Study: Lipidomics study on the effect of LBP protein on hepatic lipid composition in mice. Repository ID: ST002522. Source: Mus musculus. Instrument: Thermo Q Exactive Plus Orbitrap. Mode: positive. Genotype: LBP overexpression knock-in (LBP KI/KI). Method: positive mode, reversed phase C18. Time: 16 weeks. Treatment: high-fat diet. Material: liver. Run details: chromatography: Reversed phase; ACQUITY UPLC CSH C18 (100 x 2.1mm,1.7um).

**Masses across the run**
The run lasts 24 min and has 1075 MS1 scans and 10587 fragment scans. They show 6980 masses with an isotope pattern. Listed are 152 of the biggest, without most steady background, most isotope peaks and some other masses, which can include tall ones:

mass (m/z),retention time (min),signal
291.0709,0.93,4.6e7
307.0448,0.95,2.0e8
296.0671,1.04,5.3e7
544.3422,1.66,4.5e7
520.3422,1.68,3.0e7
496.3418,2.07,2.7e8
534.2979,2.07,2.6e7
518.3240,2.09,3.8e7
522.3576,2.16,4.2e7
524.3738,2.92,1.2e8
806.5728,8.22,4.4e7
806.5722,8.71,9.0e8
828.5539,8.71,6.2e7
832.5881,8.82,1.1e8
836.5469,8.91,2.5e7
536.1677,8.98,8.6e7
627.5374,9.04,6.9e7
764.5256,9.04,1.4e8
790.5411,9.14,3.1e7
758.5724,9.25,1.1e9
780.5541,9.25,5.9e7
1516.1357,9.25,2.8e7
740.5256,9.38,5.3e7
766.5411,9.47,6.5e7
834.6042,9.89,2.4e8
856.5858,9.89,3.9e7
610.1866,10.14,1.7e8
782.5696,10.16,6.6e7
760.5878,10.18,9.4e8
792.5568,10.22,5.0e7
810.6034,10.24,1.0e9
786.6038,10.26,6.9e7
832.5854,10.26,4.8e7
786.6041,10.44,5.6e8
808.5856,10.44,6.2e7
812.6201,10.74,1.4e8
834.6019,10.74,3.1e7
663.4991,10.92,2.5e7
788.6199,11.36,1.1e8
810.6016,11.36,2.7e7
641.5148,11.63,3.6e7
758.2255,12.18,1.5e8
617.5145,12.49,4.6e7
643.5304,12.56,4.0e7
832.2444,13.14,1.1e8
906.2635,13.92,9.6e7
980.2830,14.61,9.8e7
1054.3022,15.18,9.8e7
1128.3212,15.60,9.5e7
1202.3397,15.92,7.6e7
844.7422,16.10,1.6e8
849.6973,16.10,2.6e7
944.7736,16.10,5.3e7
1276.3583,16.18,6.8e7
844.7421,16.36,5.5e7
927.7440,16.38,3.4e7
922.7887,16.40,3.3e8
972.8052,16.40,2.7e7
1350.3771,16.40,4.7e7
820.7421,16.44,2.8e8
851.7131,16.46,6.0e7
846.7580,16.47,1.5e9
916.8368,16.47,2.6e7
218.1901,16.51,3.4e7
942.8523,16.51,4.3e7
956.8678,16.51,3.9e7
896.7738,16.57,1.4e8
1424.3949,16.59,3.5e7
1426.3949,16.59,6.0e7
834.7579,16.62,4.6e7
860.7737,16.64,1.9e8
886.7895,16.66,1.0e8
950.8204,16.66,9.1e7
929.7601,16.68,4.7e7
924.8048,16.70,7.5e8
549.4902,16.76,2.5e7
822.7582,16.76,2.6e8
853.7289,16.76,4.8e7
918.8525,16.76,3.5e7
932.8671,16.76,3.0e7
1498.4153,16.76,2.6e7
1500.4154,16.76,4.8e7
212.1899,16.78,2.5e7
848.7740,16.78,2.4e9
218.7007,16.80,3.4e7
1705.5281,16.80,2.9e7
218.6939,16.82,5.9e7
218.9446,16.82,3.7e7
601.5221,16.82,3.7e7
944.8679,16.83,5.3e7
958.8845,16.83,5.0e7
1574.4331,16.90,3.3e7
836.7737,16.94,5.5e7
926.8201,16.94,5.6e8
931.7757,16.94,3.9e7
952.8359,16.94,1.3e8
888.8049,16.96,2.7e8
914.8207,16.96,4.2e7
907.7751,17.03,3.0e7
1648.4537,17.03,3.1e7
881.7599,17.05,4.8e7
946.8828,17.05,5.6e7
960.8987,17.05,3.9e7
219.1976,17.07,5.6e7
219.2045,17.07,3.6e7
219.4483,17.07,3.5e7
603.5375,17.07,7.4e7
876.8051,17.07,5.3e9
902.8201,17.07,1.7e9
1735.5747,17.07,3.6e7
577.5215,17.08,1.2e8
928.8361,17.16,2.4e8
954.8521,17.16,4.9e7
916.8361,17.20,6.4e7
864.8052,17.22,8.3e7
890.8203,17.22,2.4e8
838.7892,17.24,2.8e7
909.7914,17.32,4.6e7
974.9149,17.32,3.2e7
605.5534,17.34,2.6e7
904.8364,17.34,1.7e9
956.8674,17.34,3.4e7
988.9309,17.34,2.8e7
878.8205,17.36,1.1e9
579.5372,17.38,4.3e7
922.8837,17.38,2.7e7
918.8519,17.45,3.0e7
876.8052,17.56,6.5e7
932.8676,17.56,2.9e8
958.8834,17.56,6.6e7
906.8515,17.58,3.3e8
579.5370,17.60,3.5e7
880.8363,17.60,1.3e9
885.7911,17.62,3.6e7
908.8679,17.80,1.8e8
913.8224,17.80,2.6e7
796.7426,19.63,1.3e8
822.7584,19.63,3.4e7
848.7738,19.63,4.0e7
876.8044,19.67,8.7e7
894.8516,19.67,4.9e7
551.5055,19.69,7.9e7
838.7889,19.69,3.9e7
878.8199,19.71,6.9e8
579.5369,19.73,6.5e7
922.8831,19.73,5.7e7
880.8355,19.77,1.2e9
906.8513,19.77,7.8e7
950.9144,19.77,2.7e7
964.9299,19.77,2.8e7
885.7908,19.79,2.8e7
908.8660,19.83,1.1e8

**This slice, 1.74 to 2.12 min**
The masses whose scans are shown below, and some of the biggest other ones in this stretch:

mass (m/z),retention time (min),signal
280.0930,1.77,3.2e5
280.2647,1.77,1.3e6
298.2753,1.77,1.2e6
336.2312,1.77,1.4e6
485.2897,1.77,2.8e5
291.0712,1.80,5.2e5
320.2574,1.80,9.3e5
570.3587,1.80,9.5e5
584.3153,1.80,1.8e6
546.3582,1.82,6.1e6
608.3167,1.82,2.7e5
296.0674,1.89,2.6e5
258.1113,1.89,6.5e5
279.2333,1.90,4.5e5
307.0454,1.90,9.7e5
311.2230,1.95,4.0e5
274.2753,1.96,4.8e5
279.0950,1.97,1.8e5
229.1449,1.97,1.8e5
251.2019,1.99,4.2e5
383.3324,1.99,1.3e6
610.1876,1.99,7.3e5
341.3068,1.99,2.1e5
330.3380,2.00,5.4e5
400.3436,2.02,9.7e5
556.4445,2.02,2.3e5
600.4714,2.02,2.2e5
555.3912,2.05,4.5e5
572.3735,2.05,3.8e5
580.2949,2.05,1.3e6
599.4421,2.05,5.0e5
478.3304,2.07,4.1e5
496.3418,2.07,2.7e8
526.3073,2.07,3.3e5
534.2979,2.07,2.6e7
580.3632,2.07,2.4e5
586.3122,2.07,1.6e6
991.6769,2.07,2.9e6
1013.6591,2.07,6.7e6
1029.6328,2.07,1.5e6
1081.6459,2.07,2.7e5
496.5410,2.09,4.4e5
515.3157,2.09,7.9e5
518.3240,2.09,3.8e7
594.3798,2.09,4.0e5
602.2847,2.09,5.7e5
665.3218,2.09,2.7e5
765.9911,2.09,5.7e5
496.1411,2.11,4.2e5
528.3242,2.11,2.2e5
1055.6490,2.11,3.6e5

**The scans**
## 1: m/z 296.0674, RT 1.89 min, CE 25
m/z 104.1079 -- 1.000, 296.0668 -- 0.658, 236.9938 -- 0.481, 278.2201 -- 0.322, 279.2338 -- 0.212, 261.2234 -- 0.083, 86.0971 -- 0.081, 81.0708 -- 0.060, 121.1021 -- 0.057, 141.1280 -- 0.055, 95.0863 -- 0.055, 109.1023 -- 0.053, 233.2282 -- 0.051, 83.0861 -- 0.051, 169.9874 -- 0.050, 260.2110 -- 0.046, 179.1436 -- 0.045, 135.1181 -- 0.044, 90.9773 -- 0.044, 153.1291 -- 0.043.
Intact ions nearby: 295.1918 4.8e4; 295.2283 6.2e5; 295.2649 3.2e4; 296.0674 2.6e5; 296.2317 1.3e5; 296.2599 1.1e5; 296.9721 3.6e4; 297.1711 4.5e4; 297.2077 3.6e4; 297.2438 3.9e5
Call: [M+K]+ of C8H20NO6P, probably Glycero-3-phosphocholine, C[N+](C)(C)CCOP(=O)([O-])OCC(O)CO.
Structure candidates for C8H20NO6P [M+K]+, most likely first: Glycero-3-phosphocholine, C[N+](C)(C)CCOP(=O)([O-])OCC(O)CO: 0.87; none of these: 0.13
Annotated peaks: m/z 81.0708 C6H9+; m/z 83.0861 C6H11+; m/z 86.0971 C5H12N+; m/z 95.0863 C7H11+; m/z 104.1079 C5H14NO+ choline; m/z 109.1023 C8H13+; m/z 236.9938 C5H11KO6P+; m/z 296.0668 precursor

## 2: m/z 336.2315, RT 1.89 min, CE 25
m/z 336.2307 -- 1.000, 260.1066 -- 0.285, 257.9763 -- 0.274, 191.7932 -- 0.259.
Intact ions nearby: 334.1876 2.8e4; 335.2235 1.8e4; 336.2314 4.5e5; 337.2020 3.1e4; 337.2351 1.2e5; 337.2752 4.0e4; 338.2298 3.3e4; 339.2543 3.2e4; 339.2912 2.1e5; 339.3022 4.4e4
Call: Composition C18H35KNO2+; not identified further. This ion alone may not settle the call.

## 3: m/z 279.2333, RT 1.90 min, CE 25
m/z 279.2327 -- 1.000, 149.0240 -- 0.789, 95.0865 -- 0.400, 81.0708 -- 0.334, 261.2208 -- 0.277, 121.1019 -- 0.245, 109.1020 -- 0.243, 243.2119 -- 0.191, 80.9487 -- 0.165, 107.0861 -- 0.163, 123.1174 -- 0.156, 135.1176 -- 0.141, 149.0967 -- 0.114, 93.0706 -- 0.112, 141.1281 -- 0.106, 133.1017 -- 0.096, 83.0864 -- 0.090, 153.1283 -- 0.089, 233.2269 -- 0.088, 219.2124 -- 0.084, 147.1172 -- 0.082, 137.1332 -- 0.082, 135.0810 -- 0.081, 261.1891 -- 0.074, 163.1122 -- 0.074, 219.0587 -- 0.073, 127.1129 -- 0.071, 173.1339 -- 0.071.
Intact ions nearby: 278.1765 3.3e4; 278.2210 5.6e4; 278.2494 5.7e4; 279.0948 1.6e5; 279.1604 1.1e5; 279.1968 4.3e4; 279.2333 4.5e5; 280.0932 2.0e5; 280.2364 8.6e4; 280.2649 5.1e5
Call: Composition C18H31O2+; not identified further. May be an in-source fragment.
Annotated peaks: m/z 81.0708 C6H9+; m/z 83.0864 C6H11+; m/z 93.0706 C7H9+; m/z 95.0865 C7H11+; m/z 107.0861 C8H11+; m/z 109.1020 C8H13+; m/z 121.1019 C9H13+; m/z 123.1174 C9H15+; m/z 127.1129 C8H15O+; m/z 133.1017 C10H13+; m/z 135.0810 C9H11O+; m/z 135.1176 C10H15+; m/z 137.1332 C10H17+; m/z 141.1281 C9H17O+; m/z 147.1172 C11H15+; m/z 149.0967 C10H13O+; m/z 153.1283 C10H17O+; m/z 163.1122 C11H15O+; m/z 219.2124 C16H27+; m/z 243.2119 C18H27+; m/z 279.2327 precursor

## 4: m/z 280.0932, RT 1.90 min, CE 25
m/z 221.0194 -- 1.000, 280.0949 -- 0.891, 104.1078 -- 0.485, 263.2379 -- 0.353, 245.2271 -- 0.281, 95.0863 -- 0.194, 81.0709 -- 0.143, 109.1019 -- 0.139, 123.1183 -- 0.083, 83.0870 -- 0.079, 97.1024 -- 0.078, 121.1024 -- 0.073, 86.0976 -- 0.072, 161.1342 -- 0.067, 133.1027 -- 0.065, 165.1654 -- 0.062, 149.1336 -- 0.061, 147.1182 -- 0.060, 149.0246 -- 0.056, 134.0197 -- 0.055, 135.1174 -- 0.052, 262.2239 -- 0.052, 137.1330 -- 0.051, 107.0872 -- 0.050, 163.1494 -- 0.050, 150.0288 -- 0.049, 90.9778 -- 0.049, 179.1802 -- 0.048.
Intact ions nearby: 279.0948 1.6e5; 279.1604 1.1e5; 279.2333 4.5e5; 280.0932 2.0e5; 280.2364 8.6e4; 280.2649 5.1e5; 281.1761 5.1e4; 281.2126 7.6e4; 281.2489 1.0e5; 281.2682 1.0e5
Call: Tentatively Glycero-3-phosphocholine, C[N+](C)(C)CCOP(=O)([O-])OCC(O)CO (C8H20NO6P, [M+Na]+). The spectrum may be mixed.
Structure candidates for C8H20NO6P [M+Na]+, most likely first: Glycero-3-phosphocholine, C[N+](C)(C)CCOP(=O)([O-])OCC(O)CO: 0.51; beta-glycerylphosphocholine, C[N+](C)(C)CCOP(=O)([O-])OC(CO)CO: 0.07; none of these: 0.42
Annotated peaks: m/z 81.0709 C6H9+; m/z 83.0870 C6H11+; m/z 86.0976 C5H12N+; m/z 95.0863 C7H11+; m/z 97.1024 C7H13+; m/z 104.1078 C5H14NO+; m/z 107.0872 C8H11+; m/z 109.1019 C8H13+; m/z 221.0194 C5H11NaO6P+; m/z 280.0949 precursor

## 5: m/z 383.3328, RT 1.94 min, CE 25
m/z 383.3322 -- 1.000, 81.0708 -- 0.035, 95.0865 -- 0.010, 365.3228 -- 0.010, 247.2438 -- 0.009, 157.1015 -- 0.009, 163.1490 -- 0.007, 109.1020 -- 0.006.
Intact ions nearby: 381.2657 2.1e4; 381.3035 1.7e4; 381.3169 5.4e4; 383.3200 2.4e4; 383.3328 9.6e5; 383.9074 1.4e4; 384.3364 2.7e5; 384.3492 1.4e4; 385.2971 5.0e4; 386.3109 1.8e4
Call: Tentatively 3,5-cholestadien-7-one, CC(C)CCCC(C)C1CCC2C3C(=O)C=C4C=CCCC4(C)C3CCC12C (C27H42O, [M+H]+).
Structure candidates, most likely first: 3,5-cholestadien-7-one, CC(C)CCCC(C)C1CCC2C3C(=O)C=C4C=CCCC4(C)C3CCC12C as [M+H]+: 0.51; CC(C)CCCC(C)C1CCC2C3=CC=C4CC(=O)CCC4(C)C3CCC21C as [M+H]+: 0.13; 7-Oxocholesterol, CC(C)CCCC(C)C1CCC2C3C(=O)C=C4CC(O)CCC4(C)C3CCC12C as [M+H-H2O]+: 0.04; CC(C)CCCC(C)C1CCC2C3C(C=O)=C4C=CCCC4(C)C3CCC12C as [M+H]+: 0.04; none of these: 0.28
Annotated peaks: m/z 81.0708 C6H9+; m/z 95.0865 C7H11+; m/z 109.1020 C8H13+; m/z 157.1015 C12H13+; m/z 163.1490 C12H19+; m/z 247.2438 C18H31+; m/z 365.3228 C27H41+; m/z 383.3322 precursor

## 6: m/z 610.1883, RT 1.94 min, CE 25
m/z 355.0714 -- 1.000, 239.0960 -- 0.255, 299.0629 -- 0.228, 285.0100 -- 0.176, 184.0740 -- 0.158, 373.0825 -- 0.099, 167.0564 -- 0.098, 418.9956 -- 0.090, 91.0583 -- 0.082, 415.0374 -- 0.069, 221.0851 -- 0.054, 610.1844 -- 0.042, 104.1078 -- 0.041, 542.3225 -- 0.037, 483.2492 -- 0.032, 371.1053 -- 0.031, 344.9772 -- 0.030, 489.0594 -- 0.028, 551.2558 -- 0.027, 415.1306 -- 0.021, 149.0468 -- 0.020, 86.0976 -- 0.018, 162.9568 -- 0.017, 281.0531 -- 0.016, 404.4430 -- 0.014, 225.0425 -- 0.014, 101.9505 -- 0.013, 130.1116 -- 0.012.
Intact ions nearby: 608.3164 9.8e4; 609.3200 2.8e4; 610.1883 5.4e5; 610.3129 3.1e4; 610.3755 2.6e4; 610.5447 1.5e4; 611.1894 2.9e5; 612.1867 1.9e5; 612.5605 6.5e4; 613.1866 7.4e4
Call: Likely siloxane background ion.

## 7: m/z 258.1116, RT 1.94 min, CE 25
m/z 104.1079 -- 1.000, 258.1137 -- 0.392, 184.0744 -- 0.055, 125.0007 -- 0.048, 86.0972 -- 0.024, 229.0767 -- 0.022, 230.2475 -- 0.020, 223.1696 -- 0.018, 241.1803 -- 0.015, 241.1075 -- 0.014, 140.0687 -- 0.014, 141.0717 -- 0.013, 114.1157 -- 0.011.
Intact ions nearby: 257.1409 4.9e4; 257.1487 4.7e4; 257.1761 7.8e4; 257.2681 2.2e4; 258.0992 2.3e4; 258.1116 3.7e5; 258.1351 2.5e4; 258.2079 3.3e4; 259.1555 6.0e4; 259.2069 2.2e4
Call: By mass alone: 104.1079 C5H14NO+. Commonly read as 104.1079 (choline), though other structures fit. Candidate ion formulas, none certain: C8H21NO6P+ 0.46. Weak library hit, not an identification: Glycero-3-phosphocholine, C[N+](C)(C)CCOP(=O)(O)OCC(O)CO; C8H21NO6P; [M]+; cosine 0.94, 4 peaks.

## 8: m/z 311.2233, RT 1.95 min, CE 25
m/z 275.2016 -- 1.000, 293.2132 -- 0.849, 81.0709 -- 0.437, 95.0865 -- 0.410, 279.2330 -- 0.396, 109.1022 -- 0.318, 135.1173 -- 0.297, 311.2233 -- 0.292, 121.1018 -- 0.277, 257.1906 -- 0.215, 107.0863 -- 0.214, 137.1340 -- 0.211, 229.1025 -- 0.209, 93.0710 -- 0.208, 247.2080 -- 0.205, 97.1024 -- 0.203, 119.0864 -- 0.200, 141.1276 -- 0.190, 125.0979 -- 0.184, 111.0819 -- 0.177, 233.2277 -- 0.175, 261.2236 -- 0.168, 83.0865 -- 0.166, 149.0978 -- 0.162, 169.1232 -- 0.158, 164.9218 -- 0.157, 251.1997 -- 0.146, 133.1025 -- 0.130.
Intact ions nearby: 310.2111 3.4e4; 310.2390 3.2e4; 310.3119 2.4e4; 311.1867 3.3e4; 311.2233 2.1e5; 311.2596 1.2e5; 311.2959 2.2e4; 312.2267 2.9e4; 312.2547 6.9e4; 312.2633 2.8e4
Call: Composition C18H31O4+; not identified further.
Annotated peaks: m/z 81.0709 C6H9+; m/z 83.0865 C6H11+; m/z 93.0710 C7H9+; m/z 95.0865 C7H11+; m/z 97.1024 C7H13+; m/z 107.0863 C8H11+; m/z 109.1022 C8H13+; m/z 111.0819 C7H11O+; m/z 119.0864 C9H11+; m/z 121.1018 C9H13+; m/z 125.0979 C8H13O+; m/z 133.1025 C10H13+; m/z 135.1173 C10H15+; m/z 137.1340 C10H17+; m/z 141.1276 C9H17O+; m/z 149.0978 C10H13O+; m/z 169.1232 C10H17O2+; m/z 233.2277 C17H29+; m/z 247.2080 C17H27O+; m/z 293.2132 C18H29O3+; m/z 311.2233 precursor

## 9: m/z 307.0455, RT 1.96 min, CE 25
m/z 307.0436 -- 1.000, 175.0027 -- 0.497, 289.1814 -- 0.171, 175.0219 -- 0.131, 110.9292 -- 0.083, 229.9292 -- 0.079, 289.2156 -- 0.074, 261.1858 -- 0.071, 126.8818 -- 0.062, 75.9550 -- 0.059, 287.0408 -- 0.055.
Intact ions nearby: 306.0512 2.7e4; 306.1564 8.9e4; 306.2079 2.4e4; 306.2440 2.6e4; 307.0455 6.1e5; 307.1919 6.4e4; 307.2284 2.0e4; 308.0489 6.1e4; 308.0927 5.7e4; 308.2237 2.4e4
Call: Losses from the precursor: HF to 287.0408, C5H8O4 to 175.0027. No formula scored well. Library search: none.

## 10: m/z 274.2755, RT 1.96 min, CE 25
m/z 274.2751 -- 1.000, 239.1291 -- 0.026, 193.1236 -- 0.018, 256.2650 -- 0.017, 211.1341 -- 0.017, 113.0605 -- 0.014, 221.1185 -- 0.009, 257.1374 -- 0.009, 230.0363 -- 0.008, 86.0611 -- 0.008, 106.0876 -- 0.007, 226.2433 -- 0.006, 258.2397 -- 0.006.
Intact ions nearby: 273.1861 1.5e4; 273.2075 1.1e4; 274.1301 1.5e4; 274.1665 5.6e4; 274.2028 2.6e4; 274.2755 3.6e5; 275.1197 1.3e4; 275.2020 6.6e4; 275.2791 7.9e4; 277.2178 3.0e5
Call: Best ion formula, uncertain: C16H36NO2+.

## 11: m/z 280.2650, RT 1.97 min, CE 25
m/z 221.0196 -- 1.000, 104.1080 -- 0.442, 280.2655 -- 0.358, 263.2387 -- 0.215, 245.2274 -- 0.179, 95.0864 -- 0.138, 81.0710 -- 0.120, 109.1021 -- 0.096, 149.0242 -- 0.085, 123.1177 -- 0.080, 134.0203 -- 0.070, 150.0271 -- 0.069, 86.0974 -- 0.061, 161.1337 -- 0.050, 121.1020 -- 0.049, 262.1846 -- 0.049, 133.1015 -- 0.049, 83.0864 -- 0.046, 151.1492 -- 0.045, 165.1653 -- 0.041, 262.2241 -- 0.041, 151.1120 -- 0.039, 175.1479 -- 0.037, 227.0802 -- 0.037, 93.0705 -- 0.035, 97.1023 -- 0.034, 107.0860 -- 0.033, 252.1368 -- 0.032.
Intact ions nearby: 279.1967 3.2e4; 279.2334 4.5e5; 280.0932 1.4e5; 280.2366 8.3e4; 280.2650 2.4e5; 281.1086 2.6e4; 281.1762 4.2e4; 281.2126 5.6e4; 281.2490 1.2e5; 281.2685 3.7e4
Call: Best ion formula, uncertain: C18H34NO+. The spectrum may be mixed.
Annotated peaks: m/z 81.0710 C6H9+; m/z 83.0864 C6H11+; m/z 86.0974 C5H12N+; m/z 95.0864 C7H11+; m/z 104.1080 C5H14NO+; m/z 109.1021 C8H13+; m/z 121.1020 C9H13+; m/z 123.1177 C9H15+; m/z 133.1015 C10H13+; m/z 151.1492 C11H19+; m/z 165.1653 C12H21+; m/z 245.2274 C18H29+; m/z 263.2387 C18H31O+; m/z 280.2655 precursor

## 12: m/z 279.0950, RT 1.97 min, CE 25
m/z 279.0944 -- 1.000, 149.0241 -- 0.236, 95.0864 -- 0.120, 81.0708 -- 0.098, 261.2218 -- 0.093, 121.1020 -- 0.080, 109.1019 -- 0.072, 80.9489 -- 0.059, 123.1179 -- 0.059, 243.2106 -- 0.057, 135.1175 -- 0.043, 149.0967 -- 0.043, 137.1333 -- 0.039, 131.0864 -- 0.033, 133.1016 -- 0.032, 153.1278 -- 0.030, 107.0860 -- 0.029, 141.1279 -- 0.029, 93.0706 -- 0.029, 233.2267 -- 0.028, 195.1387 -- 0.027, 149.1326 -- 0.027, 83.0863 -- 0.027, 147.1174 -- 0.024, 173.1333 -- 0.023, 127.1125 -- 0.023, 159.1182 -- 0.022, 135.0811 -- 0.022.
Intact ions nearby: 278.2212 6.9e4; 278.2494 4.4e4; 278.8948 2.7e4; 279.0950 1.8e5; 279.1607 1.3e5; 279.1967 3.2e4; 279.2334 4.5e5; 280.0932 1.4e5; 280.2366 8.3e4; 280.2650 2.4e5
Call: Best ion formula, uncertain: C18H16OP+. The spectrum may be mixed.

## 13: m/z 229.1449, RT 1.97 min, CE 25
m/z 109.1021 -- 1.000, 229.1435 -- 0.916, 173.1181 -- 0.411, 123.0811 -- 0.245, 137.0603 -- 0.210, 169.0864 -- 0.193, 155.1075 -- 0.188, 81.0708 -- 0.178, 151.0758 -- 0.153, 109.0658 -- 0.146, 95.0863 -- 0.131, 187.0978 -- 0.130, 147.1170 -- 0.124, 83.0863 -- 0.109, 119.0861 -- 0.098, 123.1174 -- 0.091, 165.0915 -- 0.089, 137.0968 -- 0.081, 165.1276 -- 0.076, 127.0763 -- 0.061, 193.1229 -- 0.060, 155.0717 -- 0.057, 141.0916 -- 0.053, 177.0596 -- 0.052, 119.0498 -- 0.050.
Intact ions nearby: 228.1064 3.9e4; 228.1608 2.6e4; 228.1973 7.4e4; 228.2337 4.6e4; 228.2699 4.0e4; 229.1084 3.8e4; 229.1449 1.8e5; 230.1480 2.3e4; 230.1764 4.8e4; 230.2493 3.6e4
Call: Losses from the precursor: C3H6 to 187.0978, C6H10O4 to 83.0863. Candidate ion formulas, none certain: C12H21O4+ 0.64. The first would be C12H20O4 as [M+H]+. If C12H21O4+: assigned product ions: 193.1229 C12H17O2+, 187.0978 C9H15O4+, 173.1181 C9H17O3+, 169.0864 C9H13O3+, 165.0915 C10H13O2+, 155.1075 C9H15O2+, 155.0717 C8H11O3+, 151.0758 C9H11O2+, 141.0916 C8H13O2+, 137.0968 C9H13O+, 127.0763 C7H11O2+, 123.1174 C9H15+, 123.0811 C8H11O+, 119.0861 C9H11+, 119.0498 C8H7O+, 109.1021 C8H13+, 109.0658 C7H9O+, 95.0863 C7H11+, 83.0863 C6H11+, 81.0708 C6H9+. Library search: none.

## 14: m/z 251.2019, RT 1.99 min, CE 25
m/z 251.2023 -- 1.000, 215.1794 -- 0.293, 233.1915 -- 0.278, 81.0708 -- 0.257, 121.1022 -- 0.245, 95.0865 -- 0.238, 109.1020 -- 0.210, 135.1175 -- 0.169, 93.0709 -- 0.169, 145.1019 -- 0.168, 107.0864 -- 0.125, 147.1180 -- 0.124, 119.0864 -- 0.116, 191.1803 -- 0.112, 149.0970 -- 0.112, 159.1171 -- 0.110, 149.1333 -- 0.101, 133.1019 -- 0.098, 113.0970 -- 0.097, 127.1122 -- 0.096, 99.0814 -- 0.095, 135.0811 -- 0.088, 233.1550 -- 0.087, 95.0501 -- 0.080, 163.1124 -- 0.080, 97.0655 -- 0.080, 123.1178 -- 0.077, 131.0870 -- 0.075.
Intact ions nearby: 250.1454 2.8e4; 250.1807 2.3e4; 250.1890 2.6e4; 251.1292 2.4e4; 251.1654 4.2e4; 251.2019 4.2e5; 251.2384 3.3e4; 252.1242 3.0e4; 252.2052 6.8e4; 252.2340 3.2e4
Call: Composition C16H27O2+; not identified further.
Annotated peaks: m/z 81.0708 C6H9+; m/z 93.0709 C7H9+; m/z 95.0501 C6H7O+; m/z 95.0865 C7H11+; m/z 97.0655 C6H9O+; m/z 99.0814 C6H11O+; m/z 107.0864 C8H11+; m/z 109.1020 C8H13+; m/z 113.0970 C7H13O+; m/z 119.0864 C9H11+; m/z 121.1022 C9H13+; m/z 123.1178 C9H15+; m/z 127.1122 C8H15O+; m/z 131.0870 C10H11+; m/z 133.1019 C10H13+; m/z 135.0811 C9H11O+; m/z 135.1175 C10H15+; m/z 147.1180 C11H15+; m/z 149.0970 C10H13O+; m/z 149.1333 C11H17+; m/z 163.1124 C11H15O+; m/z 191.1803 C14H23+; m/z 233.1915 C16H25O+; m/z 251.2023 precursor

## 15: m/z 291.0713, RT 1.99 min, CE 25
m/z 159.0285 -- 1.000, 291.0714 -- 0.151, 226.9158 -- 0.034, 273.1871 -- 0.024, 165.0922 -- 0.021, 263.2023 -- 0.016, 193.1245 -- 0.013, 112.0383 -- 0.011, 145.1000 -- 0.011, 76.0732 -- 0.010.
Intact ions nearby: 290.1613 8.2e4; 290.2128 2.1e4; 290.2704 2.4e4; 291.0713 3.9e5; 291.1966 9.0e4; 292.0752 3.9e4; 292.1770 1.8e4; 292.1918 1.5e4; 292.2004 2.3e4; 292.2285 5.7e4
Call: [M+Na]+ of C10H12N4O5, probably Inosine, O=c1nc[nH]c2c1ncn2C1OC(CO)C(O)C1O. Class: Purine nucleosides.
Structure candidates for C10H12N4O5 [M+Na]+, most likely first: Inosine, O=c1nc[nH]c2c1ncn2C1OC(CO)C(O)C1O: 0.90; none of these: 0.10
Annotated peaks: m/z 159.0285 C5H4N4NaO+; m/z 291.0714 precursor

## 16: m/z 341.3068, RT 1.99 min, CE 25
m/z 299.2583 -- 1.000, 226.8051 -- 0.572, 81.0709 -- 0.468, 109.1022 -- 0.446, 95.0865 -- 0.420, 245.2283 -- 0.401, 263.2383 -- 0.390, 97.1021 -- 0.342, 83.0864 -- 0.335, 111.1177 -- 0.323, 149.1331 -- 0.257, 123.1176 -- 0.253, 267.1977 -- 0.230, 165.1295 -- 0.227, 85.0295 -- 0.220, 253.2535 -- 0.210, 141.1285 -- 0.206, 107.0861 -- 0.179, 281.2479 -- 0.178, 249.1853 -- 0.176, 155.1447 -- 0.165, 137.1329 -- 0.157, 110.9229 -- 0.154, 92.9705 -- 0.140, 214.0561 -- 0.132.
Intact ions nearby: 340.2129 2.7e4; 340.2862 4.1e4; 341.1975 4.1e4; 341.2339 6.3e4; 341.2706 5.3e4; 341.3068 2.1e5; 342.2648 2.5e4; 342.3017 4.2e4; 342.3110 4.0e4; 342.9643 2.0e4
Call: By mass alone: 155.1447 C10H19O+, 141.1285 C9H17O+, 137.1329 C10H17+, 123.1176 C9H15+, 111.1177 C8H15+, 109.1022 C8H13+, 107.0861 C8H11+, 97.1021 C7H13+, 95.0865 C7H11+, 85.0295 C4H5O2+, 83.0864 C6H11+, 81.0709 C6H9+. No formula scored well. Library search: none.

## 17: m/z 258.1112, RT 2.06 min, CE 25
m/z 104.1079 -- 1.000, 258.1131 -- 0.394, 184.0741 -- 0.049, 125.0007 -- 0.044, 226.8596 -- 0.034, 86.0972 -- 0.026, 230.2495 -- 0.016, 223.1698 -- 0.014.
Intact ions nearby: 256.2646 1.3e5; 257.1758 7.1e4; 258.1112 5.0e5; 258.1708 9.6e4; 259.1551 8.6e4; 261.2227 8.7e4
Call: Candidate ion formulas, none certain: C8H21NO6P+ 0.72; C10H21KNO4+ 0.13. If C8H21NO6P+: fragments: 184.0741 C5H15NO4P+, 125.0007 C2H6O4P+, 104.1079 C5H14NO+. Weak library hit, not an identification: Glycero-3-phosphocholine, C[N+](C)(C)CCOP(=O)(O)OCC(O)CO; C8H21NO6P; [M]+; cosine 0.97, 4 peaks.

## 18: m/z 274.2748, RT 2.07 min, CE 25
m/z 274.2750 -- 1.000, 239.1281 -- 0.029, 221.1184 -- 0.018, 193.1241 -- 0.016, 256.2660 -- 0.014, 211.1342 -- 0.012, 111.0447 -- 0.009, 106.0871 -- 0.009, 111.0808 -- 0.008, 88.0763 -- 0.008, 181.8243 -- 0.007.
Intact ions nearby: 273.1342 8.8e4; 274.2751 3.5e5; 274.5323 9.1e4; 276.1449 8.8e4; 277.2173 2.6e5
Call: Best ion formula, uncertain: C16H36NO2+.

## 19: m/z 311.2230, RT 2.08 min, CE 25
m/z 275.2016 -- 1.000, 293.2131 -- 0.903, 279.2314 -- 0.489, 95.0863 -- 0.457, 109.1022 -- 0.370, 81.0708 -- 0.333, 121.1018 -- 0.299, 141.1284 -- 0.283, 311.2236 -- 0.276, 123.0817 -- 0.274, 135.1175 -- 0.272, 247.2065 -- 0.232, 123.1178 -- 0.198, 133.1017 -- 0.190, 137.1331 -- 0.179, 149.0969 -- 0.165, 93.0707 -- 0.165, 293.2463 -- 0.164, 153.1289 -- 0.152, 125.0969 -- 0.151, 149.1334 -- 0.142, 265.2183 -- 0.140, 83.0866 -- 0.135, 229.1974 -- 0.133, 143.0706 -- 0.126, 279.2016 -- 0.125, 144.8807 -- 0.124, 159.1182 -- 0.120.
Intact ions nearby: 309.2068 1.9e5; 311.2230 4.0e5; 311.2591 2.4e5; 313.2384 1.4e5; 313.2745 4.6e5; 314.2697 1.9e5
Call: Composition C18H31O4+; not identified further.
Annotated peaks: m/z 81.0708 C6H9+; m/z 83.0866 C6H11+; m/z 93.0707 C7H9+; m/z 95.0863 C7H11+; m/z 109.1022 C8H13+; m/z 121.1018 C9H13+; m/z 123.0817 C8H11O+; m/z 123.1178 C9H15+; m/z 125.0969 C8H13O+; m/z 133.1017 C10H13+; m/z 135.1175 C10H15+; m/z 137.1331 C10H17+; m/z 141.1284 C9H17O+; m/z 143.0706 C7H11O3+; m/z 149.0969 C10H13O+; m/z 149.1334 C11H17+; m/z 153.1289 C10H17O+; m/z 159.1182 C12H15+; m/z 229.1974 C17H25+; m/z 265.2183 C17H29O2+; m/z 293.2131 C18H29O3+; m/z 311.2236 precursor

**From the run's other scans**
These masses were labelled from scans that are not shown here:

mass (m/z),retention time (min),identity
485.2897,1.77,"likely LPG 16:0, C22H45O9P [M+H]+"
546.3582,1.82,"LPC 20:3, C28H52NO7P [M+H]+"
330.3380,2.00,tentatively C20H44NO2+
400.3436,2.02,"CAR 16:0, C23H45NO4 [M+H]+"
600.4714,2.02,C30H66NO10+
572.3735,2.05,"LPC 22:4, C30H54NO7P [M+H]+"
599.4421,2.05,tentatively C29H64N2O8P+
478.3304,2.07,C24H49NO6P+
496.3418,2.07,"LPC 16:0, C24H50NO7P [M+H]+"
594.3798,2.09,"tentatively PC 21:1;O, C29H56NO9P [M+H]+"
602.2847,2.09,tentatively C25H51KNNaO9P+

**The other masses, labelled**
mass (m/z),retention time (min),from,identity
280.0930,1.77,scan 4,"tentatively Glycero-3-phosphocholine, C8H20NO6P [M+Na]+ (the spectrum may be mixed)"
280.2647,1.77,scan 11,tentatively C18H34NO+ (the spectrum may be mixed)
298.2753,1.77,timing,probably [M+H]+ of the molecule that gives 336.2312 (C18H35NO2)
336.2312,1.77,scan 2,"probably C18H35KNO2+, which with 298.2753 and 320.2574 fits [M+K]+ of C18H35NO2"
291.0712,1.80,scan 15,"likely Inosine, C10H12N4O5 [M+Na]+"
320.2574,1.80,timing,probably [M+Na]+ of the molecule that gives 336.2312 (C18H35NO2)
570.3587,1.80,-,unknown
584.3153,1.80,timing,probably [M+K]+ of the molecule that gives 546.3582 (LPC 20:3)
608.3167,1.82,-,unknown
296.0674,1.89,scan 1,"likely Glycero-3-phosphocholine, C8H20NO6P [M+K]+"
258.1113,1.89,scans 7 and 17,unknown
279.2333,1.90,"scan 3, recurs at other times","C18H31O2+ (perhaps background, or a peak's tail)"
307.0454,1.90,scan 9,unknown
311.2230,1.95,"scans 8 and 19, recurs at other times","C18H31O4+ (perhaps background, or a peak's tail)"
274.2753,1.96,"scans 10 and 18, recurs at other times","tentatively C16H36NO2+ (perhaps background, or a peak's tail)"
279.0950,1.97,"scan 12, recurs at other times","tentatively C18H16OP+ (the spectrum may be mixed) (perhaps background, or a peak's tail)"
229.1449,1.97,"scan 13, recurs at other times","unknown (perhaps background, or a peak's tail)"
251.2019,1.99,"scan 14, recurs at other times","C16H27O2+ (perhaps background, or a peak's tail)"
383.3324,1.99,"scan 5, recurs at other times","tentatively 3,5-cholestadien-7-one, C27H42O [M+H]+ (perhaps background, or a peak's tail)"
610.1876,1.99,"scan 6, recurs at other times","probably a siloxane background ion (perhaps background, or a peak's tail)"
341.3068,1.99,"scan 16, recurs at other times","unknown (perhaps background, or a peak's tail)"
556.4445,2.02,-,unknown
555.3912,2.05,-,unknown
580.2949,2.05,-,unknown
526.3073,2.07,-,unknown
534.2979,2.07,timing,probably [M+K]+ of the molecule that gives 496.3418 (LPC 16:0)
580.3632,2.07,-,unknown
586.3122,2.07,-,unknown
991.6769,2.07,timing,probably [2M+H]+ of the molecule that gives 496.3418 (LPC 16:0)
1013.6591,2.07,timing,probably [2M+Na]+ of the molecule that gives 496.3418 (LPC 16:0)
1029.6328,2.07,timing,probably [2M+K]+ of the molecule that gives 496.3418 (LPC 16:0)
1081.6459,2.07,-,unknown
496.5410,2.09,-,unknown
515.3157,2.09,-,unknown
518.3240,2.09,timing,probably [M+Na]+ of the molecule that gives 496.3418 (LPC 16:0)
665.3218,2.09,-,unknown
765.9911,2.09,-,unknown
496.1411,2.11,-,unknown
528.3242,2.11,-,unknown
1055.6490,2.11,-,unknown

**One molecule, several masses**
- At 1.77 min, 3 masses probably come from one molecule, C18H35NO2: 336.2312 [M+K]+, 298.2753 [M+H]+ and 320.2574 [M+Na]+.
- At 1.82 min, 2 masses probably come from one molecule, LPC 20:3 (C28H52NO7P): 546.3582 [M+H]+ and 584.3153 [M+K]+.
- At 2.07 min, 6 masses probably come from one molecule, LPC 16:0 (C24H50NO7P): 496.3418 [M+H]+, 518.3240 [M+Na]+, 534.2979 [M+K]+, 991.6769 [2M+H]+, 1013.6591 [2M+Na]+ and 1029.6328 [2M+K]+.